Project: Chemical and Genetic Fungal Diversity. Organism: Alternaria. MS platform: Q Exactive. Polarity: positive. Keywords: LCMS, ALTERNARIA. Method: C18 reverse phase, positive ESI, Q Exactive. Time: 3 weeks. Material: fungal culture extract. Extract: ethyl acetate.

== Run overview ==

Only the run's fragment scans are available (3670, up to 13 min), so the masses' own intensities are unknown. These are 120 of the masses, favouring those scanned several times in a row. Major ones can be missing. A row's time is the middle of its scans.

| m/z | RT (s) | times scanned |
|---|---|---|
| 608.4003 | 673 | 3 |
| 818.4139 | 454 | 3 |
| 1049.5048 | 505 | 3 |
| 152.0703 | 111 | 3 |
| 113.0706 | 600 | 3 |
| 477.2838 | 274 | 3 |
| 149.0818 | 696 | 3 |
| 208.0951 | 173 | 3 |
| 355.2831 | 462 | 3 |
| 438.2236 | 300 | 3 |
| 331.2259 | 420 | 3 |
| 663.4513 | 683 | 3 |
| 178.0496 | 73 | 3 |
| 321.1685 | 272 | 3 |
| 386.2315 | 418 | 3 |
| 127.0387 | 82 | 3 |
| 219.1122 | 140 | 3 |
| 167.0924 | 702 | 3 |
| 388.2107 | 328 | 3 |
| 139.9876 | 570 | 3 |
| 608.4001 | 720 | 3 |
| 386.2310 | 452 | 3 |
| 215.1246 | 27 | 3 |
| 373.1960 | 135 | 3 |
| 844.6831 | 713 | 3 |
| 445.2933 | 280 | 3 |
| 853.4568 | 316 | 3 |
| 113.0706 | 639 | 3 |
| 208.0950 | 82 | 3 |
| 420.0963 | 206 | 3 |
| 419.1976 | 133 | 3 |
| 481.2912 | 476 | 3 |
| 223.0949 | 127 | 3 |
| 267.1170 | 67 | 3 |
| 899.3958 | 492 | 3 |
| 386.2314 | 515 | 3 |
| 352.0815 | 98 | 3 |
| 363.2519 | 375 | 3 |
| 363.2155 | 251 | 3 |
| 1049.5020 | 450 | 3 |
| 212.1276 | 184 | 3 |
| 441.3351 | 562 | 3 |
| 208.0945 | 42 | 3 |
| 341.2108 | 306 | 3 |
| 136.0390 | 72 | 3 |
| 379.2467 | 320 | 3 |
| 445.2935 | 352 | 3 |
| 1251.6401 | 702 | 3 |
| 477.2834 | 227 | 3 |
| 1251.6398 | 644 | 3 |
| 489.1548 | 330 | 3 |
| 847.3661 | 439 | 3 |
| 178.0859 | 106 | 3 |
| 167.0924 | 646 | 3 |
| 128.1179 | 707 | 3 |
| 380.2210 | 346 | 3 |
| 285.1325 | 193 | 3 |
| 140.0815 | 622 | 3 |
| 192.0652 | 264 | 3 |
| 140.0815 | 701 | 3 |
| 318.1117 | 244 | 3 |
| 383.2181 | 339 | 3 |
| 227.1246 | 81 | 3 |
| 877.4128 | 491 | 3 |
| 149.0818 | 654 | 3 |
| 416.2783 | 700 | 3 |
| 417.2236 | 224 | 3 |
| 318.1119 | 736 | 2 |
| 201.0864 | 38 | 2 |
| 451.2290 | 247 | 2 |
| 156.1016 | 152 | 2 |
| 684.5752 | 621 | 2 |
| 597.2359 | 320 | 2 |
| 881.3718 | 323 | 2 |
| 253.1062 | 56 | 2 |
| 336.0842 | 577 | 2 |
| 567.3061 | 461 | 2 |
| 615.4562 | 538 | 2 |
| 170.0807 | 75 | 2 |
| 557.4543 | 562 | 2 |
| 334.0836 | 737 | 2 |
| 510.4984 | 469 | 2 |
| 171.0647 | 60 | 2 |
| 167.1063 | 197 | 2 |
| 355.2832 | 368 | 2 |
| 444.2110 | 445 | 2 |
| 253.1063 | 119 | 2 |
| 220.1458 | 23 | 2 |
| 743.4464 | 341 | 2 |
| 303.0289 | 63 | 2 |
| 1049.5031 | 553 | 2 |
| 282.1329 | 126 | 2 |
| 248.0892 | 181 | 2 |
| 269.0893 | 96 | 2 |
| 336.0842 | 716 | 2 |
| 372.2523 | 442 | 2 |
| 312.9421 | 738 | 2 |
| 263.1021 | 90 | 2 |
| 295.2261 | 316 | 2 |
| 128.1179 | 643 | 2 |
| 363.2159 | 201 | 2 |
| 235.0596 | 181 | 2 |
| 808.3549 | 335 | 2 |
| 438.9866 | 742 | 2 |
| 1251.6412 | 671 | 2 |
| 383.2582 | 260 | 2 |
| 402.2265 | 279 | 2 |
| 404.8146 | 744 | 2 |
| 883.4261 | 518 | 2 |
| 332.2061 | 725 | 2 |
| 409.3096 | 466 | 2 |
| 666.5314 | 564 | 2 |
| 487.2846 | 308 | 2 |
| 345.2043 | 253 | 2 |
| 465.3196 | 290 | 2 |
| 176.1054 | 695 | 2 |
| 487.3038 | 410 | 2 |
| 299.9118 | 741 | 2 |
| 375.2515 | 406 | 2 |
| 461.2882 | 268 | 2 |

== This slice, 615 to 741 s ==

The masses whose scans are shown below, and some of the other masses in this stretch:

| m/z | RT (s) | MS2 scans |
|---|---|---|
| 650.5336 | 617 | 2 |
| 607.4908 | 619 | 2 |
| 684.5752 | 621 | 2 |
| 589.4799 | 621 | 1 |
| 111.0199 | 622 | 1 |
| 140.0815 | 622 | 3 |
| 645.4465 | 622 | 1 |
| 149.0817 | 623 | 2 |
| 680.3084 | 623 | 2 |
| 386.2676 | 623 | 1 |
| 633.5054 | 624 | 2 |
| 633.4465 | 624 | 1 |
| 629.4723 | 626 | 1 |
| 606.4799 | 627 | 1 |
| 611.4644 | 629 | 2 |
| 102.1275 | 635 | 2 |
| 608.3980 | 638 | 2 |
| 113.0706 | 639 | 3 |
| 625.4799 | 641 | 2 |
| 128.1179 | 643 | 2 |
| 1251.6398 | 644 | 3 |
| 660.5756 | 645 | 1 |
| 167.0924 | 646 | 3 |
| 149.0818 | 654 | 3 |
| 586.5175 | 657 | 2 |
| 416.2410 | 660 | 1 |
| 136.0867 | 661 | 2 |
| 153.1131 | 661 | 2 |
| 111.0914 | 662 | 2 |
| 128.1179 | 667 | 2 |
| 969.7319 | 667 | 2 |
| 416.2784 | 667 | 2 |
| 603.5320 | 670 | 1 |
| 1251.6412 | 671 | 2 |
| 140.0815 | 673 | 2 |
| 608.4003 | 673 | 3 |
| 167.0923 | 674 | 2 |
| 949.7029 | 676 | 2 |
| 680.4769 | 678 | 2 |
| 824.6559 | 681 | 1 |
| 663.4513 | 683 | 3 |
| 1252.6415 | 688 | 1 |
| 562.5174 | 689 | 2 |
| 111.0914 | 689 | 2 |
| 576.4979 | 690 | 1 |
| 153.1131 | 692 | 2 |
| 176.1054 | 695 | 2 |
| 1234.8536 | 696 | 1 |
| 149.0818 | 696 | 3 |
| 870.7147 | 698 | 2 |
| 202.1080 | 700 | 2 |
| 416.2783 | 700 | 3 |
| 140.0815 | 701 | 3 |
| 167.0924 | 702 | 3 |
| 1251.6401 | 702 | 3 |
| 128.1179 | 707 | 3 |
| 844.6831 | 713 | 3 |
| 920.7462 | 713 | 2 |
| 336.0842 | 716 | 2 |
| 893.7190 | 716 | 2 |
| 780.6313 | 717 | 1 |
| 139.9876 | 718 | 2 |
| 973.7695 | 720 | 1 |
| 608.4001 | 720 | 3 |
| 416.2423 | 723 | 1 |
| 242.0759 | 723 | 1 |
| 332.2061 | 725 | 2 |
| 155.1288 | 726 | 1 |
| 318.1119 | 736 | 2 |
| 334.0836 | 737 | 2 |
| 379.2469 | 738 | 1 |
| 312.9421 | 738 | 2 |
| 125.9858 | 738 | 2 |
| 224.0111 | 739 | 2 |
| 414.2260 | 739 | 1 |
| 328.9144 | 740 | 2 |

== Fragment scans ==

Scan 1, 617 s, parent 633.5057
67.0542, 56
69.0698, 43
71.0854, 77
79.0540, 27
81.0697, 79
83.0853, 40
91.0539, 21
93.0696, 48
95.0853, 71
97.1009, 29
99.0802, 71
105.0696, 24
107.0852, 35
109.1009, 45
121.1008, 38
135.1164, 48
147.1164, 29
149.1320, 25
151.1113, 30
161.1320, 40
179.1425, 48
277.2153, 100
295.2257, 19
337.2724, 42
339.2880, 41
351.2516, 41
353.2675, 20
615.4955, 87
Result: Tentative composition C39H69O6+.
Peak formulas, by exact mass: 67.0542 C5H7+; 69.0698 C5H9+; 71.0854 C5H11+; 79.0540 C6H7+; 81.0697 C6H9+; 83.0853 C6H11+; 91.0539 C7H7+; 93.0696 C7H9+; 95.0853 C7H11+; 97.1009 C7H13+; 99.0802 C6H11O+; 105.0696 C8H9+; 107.0852 C8H11+; 109.1009 C8H13+; 135.1164 C10H15+; 147.1164 C11H15+; 149.1320 C11H17+; 151.1113 C10H15O+; 161.1320 C12H17+; 179.1425 C12H19O+; 277.2153 C18H29O2+; 295.2257 C18H31O3+; 337.2724 C21H37O3+; 339.2880 C21H39O3+; 351.2516 C21H35O4+; 353.2675 C21H37O4+; 615.4955 C39H67O5+ (H2O lost)

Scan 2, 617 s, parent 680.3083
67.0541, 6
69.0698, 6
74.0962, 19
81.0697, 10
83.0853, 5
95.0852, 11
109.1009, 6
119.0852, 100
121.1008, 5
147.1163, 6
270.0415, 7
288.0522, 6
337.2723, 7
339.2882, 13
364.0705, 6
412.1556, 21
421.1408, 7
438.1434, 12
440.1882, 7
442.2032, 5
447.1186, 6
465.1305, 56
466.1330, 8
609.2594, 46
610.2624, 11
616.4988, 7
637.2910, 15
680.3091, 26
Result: Low-mass fragments fit 147.1163 C11H15+, 119.0852 C9H11+, 109.1009 C8H13+, 95.0852 C7H11+, 83.0853 C6H11+, 81.0697 C6H9+, 74.0962 C4H12N+, 69.0698 C5H9+, 67.0541 C5H7+. Formula candidates: C30H50NO16+ 0.12. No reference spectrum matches.

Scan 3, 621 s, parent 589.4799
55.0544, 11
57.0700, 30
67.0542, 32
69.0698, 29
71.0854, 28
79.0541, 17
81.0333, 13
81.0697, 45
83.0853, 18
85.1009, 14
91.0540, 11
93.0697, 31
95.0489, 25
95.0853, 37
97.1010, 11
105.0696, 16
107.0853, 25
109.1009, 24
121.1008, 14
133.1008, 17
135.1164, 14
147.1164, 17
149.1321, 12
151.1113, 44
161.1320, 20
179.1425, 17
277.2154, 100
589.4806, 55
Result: Formula candidates: C37H65O5+ 0.75. Assuming C37H65O5+: fragments: 277.2154 C18H29O2+, 179.1425 C12H19O+, 161.1320 C12H17+, 151.1113 C10H15O+, 149.1321 C11H17+, 147.1164 C11H15+, 135.1164 C10H15+, 133.1008 C10H13+, 109.1009 C8H13+, 107.0853 C8H11+, 105.0696 C8H9+, 97.1010 C7H13+, 95.0853 C7H11+, 95.0489 C6H7O+, 93.0697 C7H9+, 91.0540 C7H7+, 85.1009 C6H13+, 83.0853 C6H11+, 81.0697 C6H9+, 81.0333 C5H5O+, 79.0541 C6H7+, 71.0854 C5H11+, 69.0698 C5H9+, 67.0542 C5H7+, 57.0700 C4H9+, 55.0544 C4H7+. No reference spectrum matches.

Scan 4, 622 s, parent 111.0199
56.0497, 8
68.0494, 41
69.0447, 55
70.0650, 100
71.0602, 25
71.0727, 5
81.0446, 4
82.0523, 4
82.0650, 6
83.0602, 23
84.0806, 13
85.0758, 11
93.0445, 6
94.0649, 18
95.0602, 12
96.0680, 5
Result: No formula scored well. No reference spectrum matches.

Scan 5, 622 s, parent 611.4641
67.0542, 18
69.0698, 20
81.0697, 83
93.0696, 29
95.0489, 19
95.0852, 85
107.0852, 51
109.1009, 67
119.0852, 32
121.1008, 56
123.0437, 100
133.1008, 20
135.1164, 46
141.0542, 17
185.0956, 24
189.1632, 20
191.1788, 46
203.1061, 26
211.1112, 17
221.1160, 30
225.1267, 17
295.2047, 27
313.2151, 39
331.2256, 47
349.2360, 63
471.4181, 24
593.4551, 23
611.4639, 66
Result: Tentative composition C39H63O5+. This ion alone may not settle the call.
Peak formulas, by exact mass: 67.0542 C5H7+; 69.0698 C5H9+; 81.0697 C6H9+; 93.0696 C7H9+; 95.0489 C6H7O+; 95.0852 C7H11+; 107.0852 C8H11+; 109.1009 C8H13+; 119.0852 C9H11+; 123.0437 C7H7O2+; 133.1008 C10H13+; 135.1164 C10H15+; 141.0542 C7H9O3+; 185.0956 C13H13O+; 189.1632 C14H21+; 191.1788 C14H23+; 203.1061 C13H15O2+; 211.1112 C15H15O+; 221.1160 C13H17O3+; 225.1267 C16H17O+; 295.2047 C21H27O+; 313.2151 C21H29O2+; 331.2256 C21H31O3+; 349.2360 C21H33O4+; 471.4181 C32H55O2+; 593.4551 C39H61O4+ (H2O lost); 611.4639 precursor

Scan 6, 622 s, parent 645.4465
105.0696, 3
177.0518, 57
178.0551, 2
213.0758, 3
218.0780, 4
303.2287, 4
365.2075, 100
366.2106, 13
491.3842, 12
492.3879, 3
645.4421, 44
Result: Tentative composition C37H66KO6+.
Peak formulas, by exact mass: 365.2075 C19H34KO4+; 491.3842 C29H56KO3+; 645.4421 precursor

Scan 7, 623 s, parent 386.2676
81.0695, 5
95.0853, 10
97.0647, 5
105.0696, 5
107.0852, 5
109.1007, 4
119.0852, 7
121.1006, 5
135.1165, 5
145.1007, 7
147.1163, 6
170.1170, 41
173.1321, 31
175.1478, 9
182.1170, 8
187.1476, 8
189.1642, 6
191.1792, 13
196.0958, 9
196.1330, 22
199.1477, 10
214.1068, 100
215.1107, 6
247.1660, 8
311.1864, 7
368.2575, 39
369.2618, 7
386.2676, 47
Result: C24H36NO3+; most likely C24H35NO3 as [M+H]+. No structure assigned.
Peak formulas, by exact mass: 81.0695 C6H9+; 95.0853 C7H11+; 97.0647 C6H9O+; 105.0696 C8H9+; 107.0852 C8H11+; 109.1007 C8H13+; 119.0852 C9H11+; 135.1165 C10H15+; 145.1007 C11H13+; 147.1163 C11H15+; 170.1170 C9H16NO2+; 173.1321 C13H17+; 175.1478 C13H19+; 182.1170 C10H16NO2+; 187.1476 C14H19+; 189.1642 C14H21+; 191.1792 C14H23+; 196.0958 C10H14NO3+; 196.1330 C11H18NO2+; 199.1477 C15H19+; 368.2575 C24H34NO2+ (H2O lost); 386.2676 precursor

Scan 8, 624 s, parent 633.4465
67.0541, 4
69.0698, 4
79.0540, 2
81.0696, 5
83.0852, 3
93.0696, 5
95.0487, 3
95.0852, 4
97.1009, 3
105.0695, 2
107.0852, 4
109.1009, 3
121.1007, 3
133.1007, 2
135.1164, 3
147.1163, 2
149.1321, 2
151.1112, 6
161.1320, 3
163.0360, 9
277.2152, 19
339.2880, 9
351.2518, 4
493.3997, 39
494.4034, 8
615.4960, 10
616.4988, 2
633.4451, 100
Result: C39H62NaO5+; most likely C39H62O5 as [M+Na]+. No structure assigned. A better scan would help confirm this.
Peak formulas, by exact mass: 67.0541 C5H7+; 69.0698 C5H9+; 79.0540 C6H7+; 81.0696 C6H9+; 83.0852 C6H11+; 93.0696 C7H9+; 95.0487 C6H7O+; 95.0852 C7H11+; 97.1009 C7H13+; 105.0695 C8H9+; 107.0852 C8H11+; 109.1009 C8H13+; 133.1007 C10H13+; 135.1164 C10H15+; 147.1163 C11H15+; 149.1321 C11H17+; 151.1112 C10H15O+; 161.1320 C12H17+; 163.0360 C7H8NaO3+; 277.2152 C18H29O2+; 339.2880 C21H39O3+; 351.2518 C21H35O4+; 493.3997 C32H54NaO2+; 633.4451 precursor

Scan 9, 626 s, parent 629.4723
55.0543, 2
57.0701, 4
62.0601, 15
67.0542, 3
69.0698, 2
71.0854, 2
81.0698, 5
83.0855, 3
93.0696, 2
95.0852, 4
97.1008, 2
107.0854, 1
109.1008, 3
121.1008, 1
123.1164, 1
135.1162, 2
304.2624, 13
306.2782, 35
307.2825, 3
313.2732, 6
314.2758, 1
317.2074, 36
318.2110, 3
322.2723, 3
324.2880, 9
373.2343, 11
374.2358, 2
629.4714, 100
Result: Tentative composition C37H66NaO6+. A better scan would help confirm this.

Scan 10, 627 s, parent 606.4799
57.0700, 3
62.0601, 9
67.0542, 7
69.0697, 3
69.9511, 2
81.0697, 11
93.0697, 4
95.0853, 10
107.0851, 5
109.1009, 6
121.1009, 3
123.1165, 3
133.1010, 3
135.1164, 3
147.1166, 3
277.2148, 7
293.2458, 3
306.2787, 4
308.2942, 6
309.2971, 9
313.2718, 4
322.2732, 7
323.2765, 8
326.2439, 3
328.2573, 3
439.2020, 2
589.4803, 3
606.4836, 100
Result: Low-mass fragments fit 147.1166 C11H15+, 135.1164 C10H15+, 133.1010 C10H13+, 123.1165 C9H15+, 109.1009 C8H13+, 107.0851 C8H11+, 95.0853 C7H11+, 93.0697 C7H9+, 81.0697 C6H9+, 69.0697 C5H9+, 67.0542 C5H7+, 62.0601 C2H8NO+, 57.0700 C4H9+. No formula scored well. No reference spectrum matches.

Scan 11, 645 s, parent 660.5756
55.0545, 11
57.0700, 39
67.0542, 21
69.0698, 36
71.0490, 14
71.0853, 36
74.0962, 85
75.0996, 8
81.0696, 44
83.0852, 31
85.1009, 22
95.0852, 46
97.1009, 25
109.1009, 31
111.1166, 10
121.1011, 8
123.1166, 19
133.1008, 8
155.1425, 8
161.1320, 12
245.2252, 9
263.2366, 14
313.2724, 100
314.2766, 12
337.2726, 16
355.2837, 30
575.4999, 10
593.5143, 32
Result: Tentative composition C38H78NO7+. This ion alone may not settle the call.
Peak formulas, by exact mass: 55.0545 C4H7+; 57.0700 C4H9+; 67.0542 C5H7+; 69.0698 C5H9+; 71.0490 C4H7O+; 71.0853 C5H11+; 81.0696 C6H9+; 83.0852 C6H11+; 85.1009 C6H13+; 95.0852 C7H11+; 97.1009 C7H13+; 109.1009 C8H13+; 111.1166 C8H15+; 123.1166 C9H15+; 133.1008 C10H13+; 155.1425 C10H19O+; 161.1320 C12H17+; 245.2252 C18H29+; 263.2366 C18H31O+; 313.2724 C19H37O3+; 337.2726 C21H37O3+; 355.2837 C21H39O4+; 575.4999 C37H67O4+; 593.5143 C37H69O5+

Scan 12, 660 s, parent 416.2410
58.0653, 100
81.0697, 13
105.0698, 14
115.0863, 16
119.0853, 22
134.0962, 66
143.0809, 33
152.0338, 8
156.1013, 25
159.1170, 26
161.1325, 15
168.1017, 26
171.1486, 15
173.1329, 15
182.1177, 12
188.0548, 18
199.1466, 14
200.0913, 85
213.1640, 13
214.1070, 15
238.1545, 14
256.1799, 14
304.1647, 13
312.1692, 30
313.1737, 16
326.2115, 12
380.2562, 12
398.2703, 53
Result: Low-mass fragments fit 171.1486 C9H19N2O+, 168.1017 C9H14NO2+, 161.1325 C12H17+, 159.1170 C12H15+, 156.1013 C8H14NO2+, 143.0809 C6H11N2O2+, 134.0962 C9H12N+, 119.0853 C9H11+, 115.0863 C5H11N2O+, 105.0698 C8H9+, 81.0697 C6H9+, 58.0653 C3H8N+. No formula scored well. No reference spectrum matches.

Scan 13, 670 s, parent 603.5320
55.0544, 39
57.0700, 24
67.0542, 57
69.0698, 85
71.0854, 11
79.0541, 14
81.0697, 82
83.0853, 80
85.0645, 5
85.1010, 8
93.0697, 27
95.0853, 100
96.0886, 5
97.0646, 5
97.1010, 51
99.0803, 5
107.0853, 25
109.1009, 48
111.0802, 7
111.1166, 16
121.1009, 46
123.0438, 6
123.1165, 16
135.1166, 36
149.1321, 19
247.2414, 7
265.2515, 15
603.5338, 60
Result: Composition C39H71O4+; not identified further. Likely class: Glycerolipids.
Peak formulas, by exact mass: 55.0544 C4H7+; 57.0700 C4H9+; 67.0542 C5H7+; 69.0698 C5H9+; 71.0854 C5H11+; 79.0541 C6H7+; 81.0697 C6H9+; 83.0853 C6H11+; 85.0645 C5H9O+; 85.1010 C6H13+; 93.0697 C7H9+; 95.0853 C7H11+; 97.0646 C6H9O+; 97.1010 C7H13+; 99.0803 C6H11O+; 107.0853 C8H11+; 109.1009 C8H13+; 111.0802 C7H11O+; 111.1166 C8H15+; 123.0438 C7H7O2+; 123.1165 C9H15+; 135.1166 C10H15+; 149.1321 C11H17+; 247.2414 C18H31+; 265.2515 C18H33O+; 603.5338 precursor

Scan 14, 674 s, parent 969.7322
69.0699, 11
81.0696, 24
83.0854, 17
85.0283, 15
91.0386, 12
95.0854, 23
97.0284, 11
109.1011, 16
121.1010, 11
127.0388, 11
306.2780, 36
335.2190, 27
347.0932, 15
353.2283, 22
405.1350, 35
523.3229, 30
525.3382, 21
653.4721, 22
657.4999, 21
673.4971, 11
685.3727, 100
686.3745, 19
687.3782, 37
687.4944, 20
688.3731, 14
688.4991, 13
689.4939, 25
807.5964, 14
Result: Low-mass fragments fit 127.0388 C6H7O3+, 109.1011 C8H13+, 97.0284 C5H5O2+, 95.0854 C7H11+, 91.0386 C3H7O3+, 85.0283 C4H5O2+, 83.0854 C6H11+, 81.0696 C6H9+, 69.0699 C5H9+. No formula scored well. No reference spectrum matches.

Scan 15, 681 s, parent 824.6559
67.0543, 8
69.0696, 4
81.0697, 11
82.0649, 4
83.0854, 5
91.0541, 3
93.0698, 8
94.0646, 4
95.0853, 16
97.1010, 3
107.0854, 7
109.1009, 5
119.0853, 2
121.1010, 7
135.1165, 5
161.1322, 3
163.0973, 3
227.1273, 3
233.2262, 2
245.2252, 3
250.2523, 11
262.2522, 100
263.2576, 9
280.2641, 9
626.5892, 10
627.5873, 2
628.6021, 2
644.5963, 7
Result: A weak lead: HexCer 42:3;O3, C48H89NO9, [M+H]+.
Peak formulas, by exact mass: 67.0543 C5H7+; 69.0696 C5H9+; 81.0697 C6H9+; 82.0649 C5H8N+; 83.0854 C6H11+; 93.0698 C7H9+; 94.0646 C6H8N+; 95.0853 C7H11+; 107.0854 C8H11+; 109.1009 C8H13+; 135.1165 C10H15+; 250.2523 C17H32N+; 262.2522 C18H32N+; 644.5963 C42H78NO3+

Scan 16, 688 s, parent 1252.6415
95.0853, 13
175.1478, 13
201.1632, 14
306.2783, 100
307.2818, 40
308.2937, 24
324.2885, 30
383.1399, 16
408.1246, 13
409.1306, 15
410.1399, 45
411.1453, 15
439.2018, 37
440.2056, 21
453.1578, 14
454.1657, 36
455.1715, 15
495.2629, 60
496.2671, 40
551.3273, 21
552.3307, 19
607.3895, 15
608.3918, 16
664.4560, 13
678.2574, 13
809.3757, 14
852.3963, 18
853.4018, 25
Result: Low-mass fragments fit 95.0853 C7H11+. No formula scored well. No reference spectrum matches.

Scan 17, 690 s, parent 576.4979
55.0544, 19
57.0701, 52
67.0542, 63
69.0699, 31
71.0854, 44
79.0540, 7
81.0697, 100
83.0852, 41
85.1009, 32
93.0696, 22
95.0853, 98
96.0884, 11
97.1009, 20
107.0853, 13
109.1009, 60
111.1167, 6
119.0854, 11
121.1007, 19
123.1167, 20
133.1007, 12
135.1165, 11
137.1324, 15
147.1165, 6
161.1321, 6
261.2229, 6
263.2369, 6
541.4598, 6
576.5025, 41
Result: C36H66NO4+; most likely C36H62O4 as [M+NH4]+. No structure assigned.
Peak formulas, by exact mass: 55.0544 C4H7+; 57.0701 C4H9+; 67.0542 C5H7+; 69.0699 C5H9+; 71.0854 C5H11+; 79.0540 C6H7+; 81.0697 C6H9+; 83.0852 C6H11+; 85.1009 C6H13+; 93.0696 C7H9+; 95.0853 C7H11+; 97.1009 C7H13+; 107.0853 C8H11+; 109.1009 C8H13+; 111.1167 C8H15+; 119.0854 C9H11+; 123.1167 C9H15+; 133.1007 C10H13+; 135.1165 C10H15+; 137.1324 C10H17+; 147.1165 C11H15+; 161.1321 C12H17+; 263.2369 C18H31O+; 541.4598 C36H61O3+ (H2O + NH3 lost); 576.5025 precursor

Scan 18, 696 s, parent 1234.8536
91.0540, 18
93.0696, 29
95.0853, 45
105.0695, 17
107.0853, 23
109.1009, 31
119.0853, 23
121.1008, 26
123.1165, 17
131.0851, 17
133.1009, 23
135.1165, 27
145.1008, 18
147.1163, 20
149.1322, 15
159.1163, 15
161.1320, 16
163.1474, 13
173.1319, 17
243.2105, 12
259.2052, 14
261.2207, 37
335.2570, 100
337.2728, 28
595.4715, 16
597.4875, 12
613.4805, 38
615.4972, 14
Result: Tentative composition C64H125NNaO17S+. This ion alone may not settle the call.
Peak formulas, by exact mass: 91.0540 C7H7+; 93.0696 C7H9+; 95.0853 C7H11+; 105.0695 C8H9+; 107.0853 C8H11+; 109.1009 C8H13+; 119.0853 C9H11+; 123.1165 C9H15+; 131.0851 C10H11+; 133.1009 C10H13+; 135.1165 C10H15+; 145.1008 C11H13+; 147.1163 C11H15+; 149.1322 C11H17+; 159.1163 C12H15+; 161.1320 C12H17+; 163.1474 C12H19+; 173.1319 C13H17+; 243.2105 C18H27+; 259.2052 C18H27O+; 261.2207 C18H29O+; 335.2570 C21H35O3+; 337.2728 C21H37O3+

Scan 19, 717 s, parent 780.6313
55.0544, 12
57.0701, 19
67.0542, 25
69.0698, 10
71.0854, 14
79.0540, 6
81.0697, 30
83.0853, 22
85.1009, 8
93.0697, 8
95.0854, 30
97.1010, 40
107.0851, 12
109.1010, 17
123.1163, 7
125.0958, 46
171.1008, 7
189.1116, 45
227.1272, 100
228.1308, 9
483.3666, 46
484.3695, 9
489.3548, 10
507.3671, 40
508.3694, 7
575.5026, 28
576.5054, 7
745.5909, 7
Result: Low-mass fragments fit 171.1008 C9H15O3+, 125.0958 C8H13O+, 123.1163 C9H15+, 109.1010 C8H13+, 107.0851 C8H11+, 97.1010 C7H13+, 95.0854 C7H11+, 93.0697 C7H9+, 85.1009 C6H13+, 83.0853 C6H11+, 81.0697 C6H9+, 79.0540 C6H7+, 71.0854 C5H11+, 69.0698 C5H9+, 67.0542 C5H7+, 57.0701 C4H9+, 55.0544 C4H7+. No formula scored well. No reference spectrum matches.

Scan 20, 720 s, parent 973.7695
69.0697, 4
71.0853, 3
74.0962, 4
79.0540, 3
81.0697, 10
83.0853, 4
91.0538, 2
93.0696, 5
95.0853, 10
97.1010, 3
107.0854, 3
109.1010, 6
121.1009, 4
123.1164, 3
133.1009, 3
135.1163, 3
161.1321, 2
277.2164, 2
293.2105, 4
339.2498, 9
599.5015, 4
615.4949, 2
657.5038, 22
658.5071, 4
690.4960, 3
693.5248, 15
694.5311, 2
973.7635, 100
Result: Tentative composition C57H106NaO10+.
Peak formulas, by exact mass: 69.0697 C5H9+; 71.0853 C5H11+; 79.0540 C6H7+; 81.0697 C6H9+; 83.0853 C6H11+; 91.0538 C7H7+; 93.0696 C7H9+; 95.0853 C7H11+; 97.1010 C7H13+; 107.0854 C8H11+; 109.1010 C8H13+; 123.1164 C9H15+; 133.1009 C10H13+; 135.1163 C10H15+; 161.1321 C12H17+; 277.2164 C18H29O2+; 293.2105 C18H29O3+; 339.2498 C18H36NaO4+; 657.5038 C39H70NaO6+; 693.5248 C39H74NaO8+; 973.7635 precursor

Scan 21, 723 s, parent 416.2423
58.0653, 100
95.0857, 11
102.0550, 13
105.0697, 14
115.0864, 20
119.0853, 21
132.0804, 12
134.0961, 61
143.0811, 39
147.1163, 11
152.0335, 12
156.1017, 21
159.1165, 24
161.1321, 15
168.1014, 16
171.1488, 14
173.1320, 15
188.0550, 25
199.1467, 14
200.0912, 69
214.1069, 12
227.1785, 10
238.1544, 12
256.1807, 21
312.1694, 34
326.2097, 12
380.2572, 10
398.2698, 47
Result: C24H34NO5+; most likely C24H33NO5 as [M+H]+. No structure assigned. A better scan would help confirm this.
Peak formulas, by exact mass: 58.0653 C3H8N+; 95.0857 C7H11+; 102.0550 C4H8NO2+; 105.0697 C8H9+; 119.0853 C9H11+; 132.0804 C9H10N+; 134.0961 C9H12N+; 147.1163 C11H15+; 152.0335 C7H6NO3+; 156.1017 C8H14NO2+; 159.1165 C12H15+; 161.1321 C12H17+; 168.1014 C9H14NO2+; 173.1320 C13H17+; 188.0550 C7H10NO5+; 199.1467 C15H19+; 200.0912 C9H14NO4+; 214.1069 C10H16NO4+; 227.1785 C17H23+; 256.1807 C18H24O+•; 326.2097 C21H28NO2+ (C3H6O3 lost)

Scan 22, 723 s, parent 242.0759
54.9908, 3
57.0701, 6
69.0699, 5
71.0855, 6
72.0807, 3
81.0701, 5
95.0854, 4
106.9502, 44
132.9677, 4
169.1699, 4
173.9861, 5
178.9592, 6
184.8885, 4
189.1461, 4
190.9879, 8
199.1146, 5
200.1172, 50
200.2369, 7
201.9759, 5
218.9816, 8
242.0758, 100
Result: Low-mass fragments fit 72.0807 C4H10N+, 57.0701 C4H9+. No formula scored well. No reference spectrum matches.

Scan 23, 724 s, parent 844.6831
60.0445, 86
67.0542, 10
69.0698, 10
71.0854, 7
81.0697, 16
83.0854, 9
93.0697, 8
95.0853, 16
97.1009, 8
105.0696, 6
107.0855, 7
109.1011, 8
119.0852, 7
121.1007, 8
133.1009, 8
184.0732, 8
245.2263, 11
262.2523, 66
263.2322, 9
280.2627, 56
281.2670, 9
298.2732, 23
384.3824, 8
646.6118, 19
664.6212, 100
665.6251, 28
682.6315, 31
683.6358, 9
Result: A weak lead: HexCer 42:1;O4, C48H93NO10, [M+H]+.
Peak formulas, by exact mass: 60.0445 C2H6NO+; 67.0542 C5H7+; 69.0698 C5H9+; 71.0854 C5H11+; 81.0697 C6H9+; 83.0854 C6H11+; 93.0697 C7H9+; 95.0853 C7H11+; 97.1009 C7H13+; 105.0696 C8H9+; 107.0855 C8H11+; 109.1011 C8H13+; 119.0852 C9H11+; 133.1009 C10H13+; 245.2263 C18H29+; 262.2523 C18H32N+; 280.2627 C18H34NO+; 298.2732 C18H36NO2+; 384.3824 C24H50NO2+; 646.6118 C42H80NO3+; 664.6212 C42H82NO4+; 682.6315 C42H84NO5+

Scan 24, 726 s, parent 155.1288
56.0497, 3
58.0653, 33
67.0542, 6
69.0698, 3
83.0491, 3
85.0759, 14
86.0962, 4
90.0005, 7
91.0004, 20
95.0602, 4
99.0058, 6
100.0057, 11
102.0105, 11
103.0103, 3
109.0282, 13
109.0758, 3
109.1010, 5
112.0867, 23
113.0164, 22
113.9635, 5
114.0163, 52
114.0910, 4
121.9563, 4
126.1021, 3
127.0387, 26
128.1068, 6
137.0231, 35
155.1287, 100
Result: Composition C7H15N4+; not identified further. A better scan would help confirm this. Some main peaks are unassigned, so the spectrum may be mixed.

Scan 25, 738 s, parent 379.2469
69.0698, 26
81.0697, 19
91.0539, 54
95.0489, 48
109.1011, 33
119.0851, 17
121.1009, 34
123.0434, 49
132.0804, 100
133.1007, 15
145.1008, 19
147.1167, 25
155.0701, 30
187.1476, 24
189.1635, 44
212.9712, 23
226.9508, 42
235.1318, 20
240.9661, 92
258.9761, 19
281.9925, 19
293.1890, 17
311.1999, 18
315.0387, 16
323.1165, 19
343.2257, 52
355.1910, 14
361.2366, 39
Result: C22H35O5+; most likely C22H34O5 as [M+H]+. No structure assigned.
Peak formulas, by exact mass: 69.0698 C5H9+; 81.0697 C6H9+; 91.0539 C7H7+; 95.0489 C6H7O+; 109.1011 C8H13+; 119.0851 C9H11+; 123.0434 C7H7O2+; 133.1007 C10H13+; 145.1008 C11H13+; 147.1167 C11H15+; 155.0701 C8H11O3+; 187.1476 C14H19+; 189.1635 C14H21+; 235.1318 C14H19O3+; 293.1890 C21H25O+; 311.1999 C21H27O2+; 343.2257 C22H31O3+ (2 H2O lost); 361.2366 C22H33O4+ (H2O lost)

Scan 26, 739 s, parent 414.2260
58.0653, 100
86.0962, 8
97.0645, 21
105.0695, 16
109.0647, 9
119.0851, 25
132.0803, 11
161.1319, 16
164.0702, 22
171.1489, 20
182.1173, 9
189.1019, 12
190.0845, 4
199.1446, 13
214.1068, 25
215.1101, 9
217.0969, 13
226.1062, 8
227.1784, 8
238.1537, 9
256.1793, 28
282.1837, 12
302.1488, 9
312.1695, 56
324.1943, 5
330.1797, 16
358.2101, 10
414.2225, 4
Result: Precursor loses C5H8O4 to 282.1837. Low-mass fragments fit 171.1489 C9H19N2O+, 161.1319 C12H17+, 132.0803 C9H10N+, 119.0851 C9H11+, 109.0647 C7H9O+, 105.0695 C8H9+, 97.0645 C6H9O+, 86.0962 C5H12N+, 58.0653 C3H8N+. No formula scored well. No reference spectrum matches.

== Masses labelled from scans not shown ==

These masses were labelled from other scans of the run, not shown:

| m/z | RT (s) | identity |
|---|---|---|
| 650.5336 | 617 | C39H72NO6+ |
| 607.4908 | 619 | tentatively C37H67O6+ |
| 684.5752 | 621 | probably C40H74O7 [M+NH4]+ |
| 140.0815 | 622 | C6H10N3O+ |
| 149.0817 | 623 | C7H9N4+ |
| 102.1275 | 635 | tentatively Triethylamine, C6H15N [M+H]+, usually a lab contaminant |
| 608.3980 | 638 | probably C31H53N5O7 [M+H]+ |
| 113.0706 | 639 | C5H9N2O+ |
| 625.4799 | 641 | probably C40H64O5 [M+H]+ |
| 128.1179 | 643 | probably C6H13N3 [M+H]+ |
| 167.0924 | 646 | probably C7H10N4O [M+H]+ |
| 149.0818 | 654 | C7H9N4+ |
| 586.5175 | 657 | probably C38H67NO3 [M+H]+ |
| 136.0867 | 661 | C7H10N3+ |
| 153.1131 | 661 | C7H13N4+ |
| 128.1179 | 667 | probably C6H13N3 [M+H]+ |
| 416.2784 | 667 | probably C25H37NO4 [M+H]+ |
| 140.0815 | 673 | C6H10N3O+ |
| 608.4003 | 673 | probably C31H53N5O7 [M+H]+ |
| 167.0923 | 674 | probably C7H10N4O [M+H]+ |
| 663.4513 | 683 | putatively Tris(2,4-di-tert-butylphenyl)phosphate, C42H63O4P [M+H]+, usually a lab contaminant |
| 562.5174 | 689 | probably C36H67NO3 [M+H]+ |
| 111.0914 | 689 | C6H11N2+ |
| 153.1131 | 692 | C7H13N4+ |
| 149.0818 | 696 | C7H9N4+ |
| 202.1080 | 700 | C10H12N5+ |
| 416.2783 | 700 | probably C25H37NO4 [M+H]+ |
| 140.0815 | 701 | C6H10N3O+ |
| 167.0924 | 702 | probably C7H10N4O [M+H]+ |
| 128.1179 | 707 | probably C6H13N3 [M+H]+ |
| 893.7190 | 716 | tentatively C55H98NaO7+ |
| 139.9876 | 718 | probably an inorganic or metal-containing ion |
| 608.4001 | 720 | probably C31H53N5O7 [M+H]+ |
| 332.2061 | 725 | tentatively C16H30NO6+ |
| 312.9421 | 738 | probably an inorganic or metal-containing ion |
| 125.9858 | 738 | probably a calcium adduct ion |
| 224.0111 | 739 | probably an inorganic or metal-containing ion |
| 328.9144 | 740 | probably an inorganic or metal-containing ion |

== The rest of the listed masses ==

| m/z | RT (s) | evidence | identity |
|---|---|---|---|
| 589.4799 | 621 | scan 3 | unknown |
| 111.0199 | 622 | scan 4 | unknown |
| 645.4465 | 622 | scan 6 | tentatively C37H66KO6+ |
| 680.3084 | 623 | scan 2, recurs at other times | unknown (perhaps background, or a peak's tail) |
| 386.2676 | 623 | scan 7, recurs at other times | probably C24H35NO3 [M+H]+ (perhaps background, or a peak's tail) |
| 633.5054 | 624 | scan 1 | tentatively C39H69O6+ |
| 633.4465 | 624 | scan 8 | probably C39H62O5 [M+Na]+ |
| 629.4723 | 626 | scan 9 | tentatively C37H66NaO6+ |
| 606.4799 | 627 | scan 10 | unknown |
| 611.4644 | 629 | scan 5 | tentatively C39H63O5+ |
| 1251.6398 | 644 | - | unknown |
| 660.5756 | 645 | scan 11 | tentatively C38H78NO7+ |
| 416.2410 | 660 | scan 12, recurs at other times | unknown (perhaps background, or a peak's tail) |
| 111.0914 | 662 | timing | probably [M+H-NH3]+ of the molecule that gives 128.1179 (C6H13N3) |
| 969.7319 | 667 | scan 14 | unknown |
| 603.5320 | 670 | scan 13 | C39H71O4+ |
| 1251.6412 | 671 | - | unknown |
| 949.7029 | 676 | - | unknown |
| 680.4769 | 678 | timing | probably [M+NH4]+ of the molecule that gives 663.4513 (putatively Tris(2,4-di-tert-butylphenyl)phosphate), usually a lab contaminant |
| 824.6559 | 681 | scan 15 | tentatively HexCer 42:3;O3, C48H89NO9 [M+H]+ |
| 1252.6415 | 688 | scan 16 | unknown |
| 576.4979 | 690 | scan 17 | probably C36H62O4 [M+NH4]+ |
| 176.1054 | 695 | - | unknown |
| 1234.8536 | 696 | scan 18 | tentatively C64H125NNaO17S+ |
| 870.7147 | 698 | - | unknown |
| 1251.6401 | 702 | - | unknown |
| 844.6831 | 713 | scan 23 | tentatively HexCer 42:1;O4, C48H93NO10 [M+H]+ |
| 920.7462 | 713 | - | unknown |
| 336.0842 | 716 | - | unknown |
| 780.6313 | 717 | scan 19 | unknown |
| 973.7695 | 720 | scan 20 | tentatively C57H106NaO10+ |
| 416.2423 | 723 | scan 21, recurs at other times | probably C24H33NO5 [M+H]+ (perhaps background, or a peak's tail) |
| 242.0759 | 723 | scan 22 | unknown |
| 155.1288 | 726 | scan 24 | probably C7H15N4+ (the spectrum may be mixed) |
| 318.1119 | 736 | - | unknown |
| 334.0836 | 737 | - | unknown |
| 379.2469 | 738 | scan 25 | probably C22H34O5 [M+H]+ |
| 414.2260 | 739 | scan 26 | unknown |

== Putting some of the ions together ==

- At 667 s, 2 masses probably come from one molecule, C6H13N3: 128.1179 [M+H]+ and 111.0914 [M+H-NH3]+.
- At 683 s, 2 masses probably come from one molecule, putatively Tris(2,4-di-tert-butylphenyl)phosphate (C42H63O4P), usually a lab contaminant: 663.4513 [M+H]+ and 680.4769 [M+NH4]+.